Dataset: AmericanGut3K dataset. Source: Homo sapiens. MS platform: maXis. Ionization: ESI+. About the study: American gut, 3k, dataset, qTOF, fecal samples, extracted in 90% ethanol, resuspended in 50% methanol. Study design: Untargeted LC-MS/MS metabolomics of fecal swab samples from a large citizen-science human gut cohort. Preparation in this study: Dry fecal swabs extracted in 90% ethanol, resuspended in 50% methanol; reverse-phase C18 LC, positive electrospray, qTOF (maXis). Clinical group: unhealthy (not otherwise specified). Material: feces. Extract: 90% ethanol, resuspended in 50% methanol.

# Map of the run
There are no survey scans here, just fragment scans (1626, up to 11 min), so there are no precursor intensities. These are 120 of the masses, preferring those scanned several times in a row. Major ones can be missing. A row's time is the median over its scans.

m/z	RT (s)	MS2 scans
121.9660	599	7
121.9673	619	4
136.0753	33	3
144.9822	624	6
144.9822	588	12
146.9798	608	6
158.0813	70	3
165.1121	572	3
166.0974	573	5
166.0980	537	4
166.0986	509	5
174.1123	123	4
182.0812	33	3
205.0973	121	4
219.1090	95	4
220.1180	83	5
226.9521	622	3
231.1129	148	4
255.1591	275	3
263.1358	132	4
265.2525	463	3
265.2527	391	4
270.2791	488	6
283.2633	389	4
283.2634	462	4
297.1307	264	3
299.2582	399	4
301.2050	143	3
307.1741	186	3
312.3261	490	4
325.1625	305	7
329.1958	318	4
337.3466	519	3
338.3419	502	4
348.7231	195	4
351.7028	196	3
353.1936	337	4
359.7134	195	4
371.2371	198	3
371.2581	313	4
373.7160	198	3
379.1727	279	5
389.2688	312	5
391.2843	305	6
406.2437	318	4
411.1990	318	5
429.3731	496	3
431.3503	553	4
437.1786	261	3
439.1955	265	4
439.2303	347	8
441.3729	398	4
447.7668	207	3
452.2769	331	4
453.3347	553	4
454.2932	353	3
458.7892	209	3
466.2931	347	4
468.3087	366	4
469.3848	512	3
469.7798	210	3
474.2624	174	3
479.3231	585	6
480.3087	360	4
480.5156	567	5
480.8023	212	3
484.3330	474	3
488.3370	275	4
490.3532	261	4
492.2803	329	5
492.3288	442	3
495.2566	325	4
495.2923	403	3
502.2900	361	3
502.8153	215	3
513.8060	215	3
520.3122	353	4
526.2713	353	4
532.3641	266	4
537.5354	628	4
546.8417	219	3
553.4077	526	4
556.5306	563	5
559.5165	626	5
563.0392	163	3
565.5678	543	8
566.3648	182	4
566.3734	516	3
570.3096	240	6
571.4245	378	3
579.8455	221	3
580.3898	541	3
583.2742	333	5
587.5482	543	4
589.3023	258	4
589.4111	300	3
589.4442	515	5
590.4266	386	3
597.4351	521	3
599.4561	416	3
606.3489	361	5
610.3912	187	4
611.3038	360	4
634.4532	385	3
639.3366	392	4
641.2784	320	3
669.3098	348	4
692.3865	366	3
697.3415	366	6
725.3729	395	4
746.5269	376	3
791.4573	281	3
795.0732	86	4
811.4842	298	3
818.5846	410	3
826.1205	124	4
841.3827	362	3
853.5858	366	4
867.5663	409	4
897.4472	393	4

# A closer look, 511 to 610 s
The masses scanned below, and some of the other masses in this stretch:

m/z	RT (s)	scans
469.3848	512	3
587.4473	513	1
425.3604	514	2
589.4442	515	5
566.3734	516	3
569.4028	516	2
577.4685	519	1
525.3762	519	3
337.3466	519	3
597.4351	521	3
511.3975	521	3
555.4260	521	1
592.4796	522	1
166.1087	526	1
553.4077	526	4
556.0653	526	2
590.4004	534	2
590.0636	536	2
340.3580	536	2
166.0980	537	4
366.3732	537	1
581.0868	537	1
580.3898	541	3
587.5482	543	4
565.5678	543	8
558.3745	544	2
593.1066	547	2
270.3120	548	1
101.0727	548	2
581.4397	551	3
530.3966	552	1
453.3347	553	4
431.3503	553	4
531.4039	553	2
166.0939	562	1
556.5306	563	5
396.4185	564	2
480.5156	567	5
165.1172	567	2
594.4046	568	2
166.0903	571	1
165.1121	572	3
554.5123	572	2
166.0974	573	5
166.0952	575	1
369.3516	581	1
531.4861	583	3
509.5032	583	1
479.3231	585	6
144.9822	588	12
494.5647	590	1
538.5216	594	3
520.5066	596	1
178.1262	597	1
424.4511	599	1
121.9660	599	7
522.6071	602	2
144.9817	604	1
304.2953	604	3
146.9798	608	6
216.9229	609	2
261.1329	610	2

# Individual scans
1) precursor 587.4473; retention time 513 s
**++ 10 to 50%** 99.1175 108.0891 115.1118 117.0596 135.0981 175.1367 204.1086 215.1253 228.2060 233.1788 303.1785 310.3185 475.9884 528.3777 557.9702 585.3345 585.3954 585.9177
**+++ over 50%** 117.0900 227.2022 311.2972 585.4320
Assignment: By mass alone: 115.1118 C7H15O+.

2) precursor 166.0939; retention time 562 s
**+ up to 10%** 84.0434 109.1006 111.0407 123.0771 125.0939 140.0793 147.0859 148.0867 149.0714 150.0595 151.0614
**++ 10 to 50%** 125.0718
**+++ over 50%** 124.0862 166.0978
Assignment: Tentative composition C10H13O2+. The selected precursor is its M+1 isotope peak.

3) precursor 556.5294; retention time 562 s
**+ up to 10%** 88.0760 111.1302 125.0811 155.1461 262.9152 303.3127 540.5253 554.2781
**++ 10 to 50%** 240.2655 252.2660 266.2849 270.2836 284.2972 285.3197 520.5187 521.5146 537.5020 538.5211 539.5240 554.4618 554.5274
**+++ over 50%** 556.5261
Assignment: Likely formula C34H69NO4 ([M+H]+, ion C34H70NO4+).

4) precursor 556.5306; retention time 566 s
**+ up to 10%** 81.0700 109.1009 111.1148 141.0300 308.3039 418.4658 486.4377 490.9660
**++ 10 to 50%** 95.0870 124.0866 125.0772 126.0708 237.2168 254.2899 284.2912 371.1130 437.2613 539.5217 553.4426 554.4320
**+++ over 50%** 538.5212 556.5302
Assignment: Tentative composition C34H70NO4+.

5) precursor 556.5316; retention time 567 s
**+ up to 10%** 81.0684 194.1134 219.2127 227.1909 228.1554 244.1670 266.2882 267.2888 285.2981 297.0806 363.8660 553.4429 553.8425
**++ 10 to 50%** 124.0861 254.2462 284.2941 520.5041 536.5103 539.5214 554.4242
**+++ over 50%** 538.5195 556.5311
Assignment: Tentative composition C34H70NO4+.

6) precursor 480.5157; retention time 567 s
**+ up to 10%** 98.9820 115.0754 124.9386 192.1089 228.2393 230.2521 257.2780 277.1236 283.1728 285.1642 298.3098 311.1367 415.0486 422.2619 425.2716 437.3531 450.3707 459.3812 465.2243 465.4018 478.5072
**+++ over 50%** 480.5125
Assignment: Tentative composition C32H66NO+. A better scan would help confirm this.

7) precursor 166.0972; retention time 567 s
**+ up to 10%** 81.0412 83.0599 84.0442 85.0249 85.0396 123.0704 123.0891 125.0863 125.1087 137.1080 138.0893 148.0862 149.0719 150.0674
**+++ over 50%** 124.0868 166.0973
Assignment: Likely formula C8H11N3O ([M+H]+, ion C8H12N3O+). A better scan would help confirm this. Estimated probability 0.92.
Peak formulas, by exact mass: 124.0868 C6H10N3+ (C2H2O lost); 166.0973 C8H12N3O+ precursor

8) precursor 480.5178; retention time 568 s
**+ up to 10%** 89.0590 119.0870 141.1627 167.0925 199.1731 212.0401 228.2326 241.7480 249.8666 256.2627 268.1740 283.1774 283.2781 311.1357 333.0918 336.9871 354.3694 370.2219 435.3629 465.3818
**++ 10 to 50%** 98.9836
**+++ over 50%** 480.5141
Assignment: By mass alone: 167.0925 C7H11N4O+, 89.0590 C4H9O2+.

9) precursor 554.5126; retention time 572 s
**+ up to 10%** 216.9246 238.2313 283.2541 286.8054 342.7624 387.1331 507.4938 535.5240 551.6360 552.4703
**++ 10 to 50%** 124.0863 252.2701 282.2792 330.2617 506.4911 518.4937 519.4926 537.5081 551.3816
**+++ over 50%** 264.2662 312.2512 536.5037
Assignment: The ion is C34H68NO4+. A better scan would help confirm this.

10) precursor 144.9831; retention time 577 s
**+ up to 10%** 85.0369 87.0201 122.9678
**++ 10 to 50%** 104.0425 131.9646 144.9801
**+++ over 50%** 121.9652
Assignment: The ion is C5H2N2NaS+. A better scan would help confirm this. Much of the strong signal is not assigned to this ion.

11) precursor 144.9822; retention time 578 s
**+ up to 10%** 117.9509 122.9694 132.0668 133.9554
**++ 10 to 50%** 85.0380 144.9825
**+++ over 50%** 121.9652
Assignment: Likely inorganic or metal-containing ion. Estimated probability 0.80.

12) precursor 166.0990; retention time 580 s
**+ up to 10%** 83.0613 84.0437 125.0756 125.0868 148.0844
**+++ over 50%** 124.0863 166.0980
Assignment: No annotation.

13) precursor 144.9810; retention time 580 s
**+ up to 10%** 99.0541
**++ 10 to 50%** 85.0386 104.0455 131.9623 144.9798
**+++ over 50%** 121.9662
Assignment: Tentative composition C2H7ClO3P+. A better scan would help confirm this. Much of the strong signal is not assigned to this ion.

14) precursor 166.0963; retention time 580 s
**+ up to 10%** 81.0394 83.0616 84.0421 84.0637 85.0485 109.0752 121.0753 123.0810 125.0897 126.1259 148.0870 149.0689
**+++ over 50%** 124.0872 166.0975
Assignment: Likely formula C8H11N3O ([M+H]+, ion C8H12N3O+). Estimated probability 0.87.
Candidates for C8H11N3O [M+H]+, with the chance of each: CC(=O)Nc1ccc(C)c(N)n1 (in silico) (8%); CC(=O)Nc1cc(C)cc(N)n1 (in silico) (4%); CC(=O)Nc1nc(N)ccc1C (in silico) (3%); not listed (85%)
Peak formulas, by exact mass: 121.0753 C7H9N2+ (CH3NO lost); 124.0872 C6H10N3+ (C2H2O lost); 148.0870 C8H10N3+ (H2O lost); 166.0975 C8H12N3O+ precursor

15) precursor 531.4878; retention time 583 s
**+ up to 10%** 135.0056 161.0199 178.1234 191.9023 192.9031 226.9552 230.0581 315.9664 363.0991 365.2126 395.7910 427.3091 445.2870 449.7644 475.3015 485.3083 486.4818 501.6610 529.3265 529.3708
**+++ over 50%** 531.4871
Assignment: Tentative composition C32H64N2NaO2+. Another ion of the same compound would help confirm this.

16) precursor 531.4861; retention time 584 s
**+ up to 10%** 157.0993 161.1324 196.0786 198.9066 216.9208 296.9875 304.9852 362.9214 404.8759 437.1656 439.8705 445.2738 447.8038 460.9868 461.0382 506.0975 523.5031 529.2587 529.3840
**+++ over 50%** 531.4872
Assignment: The ion is C32H64N2NaO2+. Another ion of the same compound would help confirm this.

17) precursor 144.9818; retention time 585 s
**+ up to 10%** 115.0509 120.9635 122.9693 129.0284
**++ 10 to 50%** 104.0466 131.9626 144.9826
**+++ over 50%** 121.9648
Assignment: Likely inorganic or metal-containing ion. Estimated probability 0.80.

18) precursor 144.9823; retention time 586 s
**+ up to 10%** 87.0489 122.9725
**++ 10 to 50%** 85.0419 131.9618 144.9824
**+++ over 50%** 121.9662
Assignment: Tentative composition C5H2N2NaS+. A better scan would help confirm this. Much of the strong signal is not assigned to this ion.

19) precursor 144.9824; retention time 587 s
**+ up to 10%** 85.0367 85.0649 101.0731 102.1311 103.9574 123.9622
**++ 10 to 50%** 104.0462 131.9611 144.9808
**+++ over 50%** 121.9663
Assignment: Tentative composition C5H2N2NaS+. A better scan would help confirm this. Much of the strong signal is not assigned to this ion.

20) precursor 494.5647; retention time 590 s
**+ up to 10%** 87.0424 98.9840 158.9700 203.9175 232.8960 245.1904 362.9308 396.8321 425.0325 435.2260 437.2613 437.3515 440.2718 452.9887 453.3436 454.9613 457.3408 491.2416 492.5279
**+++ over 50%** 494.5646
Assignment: Tentative composition C34H72N+. A better scan would help confirm this.

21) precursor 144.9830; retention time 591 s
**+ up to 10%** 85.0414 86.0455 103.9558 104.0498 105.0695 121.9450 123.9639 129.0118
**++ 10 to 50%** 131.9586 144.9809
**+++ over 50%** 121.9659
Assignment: Likely inorganic or metal-containing ion. Estimated probability 0.80.

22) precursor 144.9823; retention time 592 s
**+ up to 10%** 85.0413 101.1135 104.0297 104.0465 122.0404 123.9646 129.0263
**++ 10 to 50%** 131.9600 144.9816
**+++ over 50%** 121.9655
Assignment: Tentative composition C2H7ClO3P+. A better scan would help confirm this. Much of the strong signal is not assigned to this ion.

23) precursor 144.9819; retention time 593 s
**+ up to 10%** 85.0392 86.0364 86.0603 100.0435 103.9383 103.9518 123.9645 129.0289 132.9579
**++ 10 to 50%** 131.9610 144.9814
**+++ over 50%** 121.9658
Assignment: Likely inorganic or metal-containing ion. Estimated probability 0.80.

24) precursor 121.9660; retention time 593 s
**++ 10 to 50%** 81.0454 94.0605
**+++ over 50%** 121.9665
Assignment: Likely inorganic or metal-containing ion. A better scan would help confirm this. Estimated probability 0.77.

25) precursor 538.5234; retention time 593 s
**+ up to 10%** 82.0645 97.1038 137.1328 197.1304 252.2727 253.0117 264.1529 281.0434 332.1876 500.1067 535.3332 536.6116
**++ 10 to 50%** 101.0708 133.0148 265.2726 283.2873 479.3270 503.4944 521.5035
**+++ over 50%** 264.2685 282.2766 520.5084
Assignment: By mass alone: 137.1328 C10H17+, 101.0708 C4H9N2O+, 82.0645 C5H8N+.

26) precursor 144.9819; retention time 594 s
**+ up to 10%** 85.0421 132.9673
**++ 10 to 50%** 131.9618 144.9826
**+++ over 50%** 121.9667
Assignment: Tentative composition C2H7ClO3P+. A better scan would help confirm this. Much of the strong signal is not assigned to this ion.

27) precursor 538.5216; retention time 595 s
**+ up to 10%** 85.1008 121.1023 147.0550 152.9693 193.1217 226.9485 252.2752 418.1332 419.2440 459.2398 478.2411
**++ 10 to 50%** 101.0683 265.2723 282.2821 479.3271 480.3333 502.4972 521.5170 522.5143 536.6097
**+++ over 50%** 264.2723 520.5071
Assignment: The ion is C34H68NO3+. A better scan would help confirm this. Much of the strong signal is not assigned to this ion.

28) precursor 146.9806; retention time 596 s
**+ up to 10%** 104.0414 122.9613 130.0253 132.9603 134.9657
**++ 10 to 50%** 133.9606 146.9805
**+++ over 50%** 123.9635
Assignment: Likely inorganic or metal-containing ion. Estimated probability 0.80.

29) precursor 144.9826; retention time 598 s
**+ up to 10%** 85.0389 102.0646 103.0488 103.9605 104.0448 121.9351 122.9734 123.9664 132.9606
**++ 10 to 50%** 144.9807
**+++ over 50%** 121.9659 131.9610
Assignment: Likely inorganic or metal-containing ion. Estimated probability 0.80.

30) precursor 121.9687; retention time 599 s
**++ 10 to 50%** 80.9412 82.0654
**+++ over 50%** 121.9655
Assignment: Likely inorganic or metal-containing ion. A better scan would help confirm this. Estimated probability 0.72.

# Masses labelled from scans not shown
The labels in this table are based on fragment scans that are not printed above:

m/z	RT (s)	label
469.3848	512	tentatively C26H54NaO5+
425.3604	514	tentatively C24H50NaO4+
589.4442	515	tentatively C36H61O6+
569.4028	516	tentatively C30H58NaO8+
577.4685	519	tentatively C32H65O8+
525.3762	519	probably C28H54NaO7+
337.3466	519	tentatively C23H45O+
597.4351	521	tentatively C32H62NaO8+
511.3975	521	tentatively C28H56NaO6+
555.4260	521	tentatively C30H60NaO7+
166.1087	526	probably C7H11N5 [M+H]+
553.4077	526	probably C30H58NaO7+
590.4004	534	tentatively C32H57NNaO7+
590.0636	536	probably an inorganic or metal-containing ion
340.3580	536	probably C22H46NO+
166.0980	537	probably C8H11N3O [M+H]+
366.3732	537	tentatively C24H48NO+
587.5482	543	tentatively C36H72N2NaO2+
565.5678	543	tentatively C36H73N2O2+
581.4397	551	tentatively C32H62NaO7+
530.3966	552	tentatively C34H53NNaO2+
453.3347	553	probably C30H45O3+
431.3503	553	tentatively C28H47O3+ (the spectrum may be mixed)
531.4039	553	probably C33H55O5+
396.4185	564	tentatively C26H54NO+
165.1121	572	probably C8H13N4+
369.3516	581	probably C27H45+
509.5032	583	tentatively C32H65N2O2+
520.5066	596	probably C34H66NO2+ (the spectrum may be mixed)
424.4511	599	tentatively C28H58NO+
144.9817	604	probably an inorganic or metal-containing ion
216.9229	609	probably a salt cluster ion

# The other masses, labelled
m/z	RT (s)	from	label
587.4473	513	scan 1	no label
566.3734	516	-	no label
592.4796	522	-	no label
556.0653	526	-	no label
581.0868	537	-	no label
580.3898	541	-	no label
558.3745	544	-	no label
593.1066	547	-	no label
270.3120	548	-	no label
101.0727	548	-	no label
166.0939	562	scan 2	perhaps an isotope peak of C10H13O2+
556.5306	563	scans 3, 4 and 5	probably C34H69NO4 [M+H]+
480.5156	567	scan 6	tentatively C32H66NO+
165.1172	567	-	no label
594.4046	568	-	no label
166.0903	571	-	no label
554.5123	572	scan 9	probably C34H68NO4+
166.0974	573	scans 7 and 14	probably C8H11N3O [M+H]+
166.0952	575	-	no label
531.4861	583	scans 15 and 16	tentatively C32H64N2NaO2+
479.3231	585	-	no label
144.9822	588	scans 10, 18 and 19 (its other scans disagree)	probably C5H2N2NaS+ (the spectrum may be mixed)
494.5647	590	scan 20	tentatively C34H72N+
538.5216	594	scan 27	probably C34H68NO3+ (the spectrum may be mixed)
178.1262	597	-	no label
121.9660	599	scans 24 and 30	probably an inorganic or metal-containing ion
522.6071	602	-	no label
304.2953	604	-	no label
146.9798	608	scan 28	probably an inorganic or metal-containing ion
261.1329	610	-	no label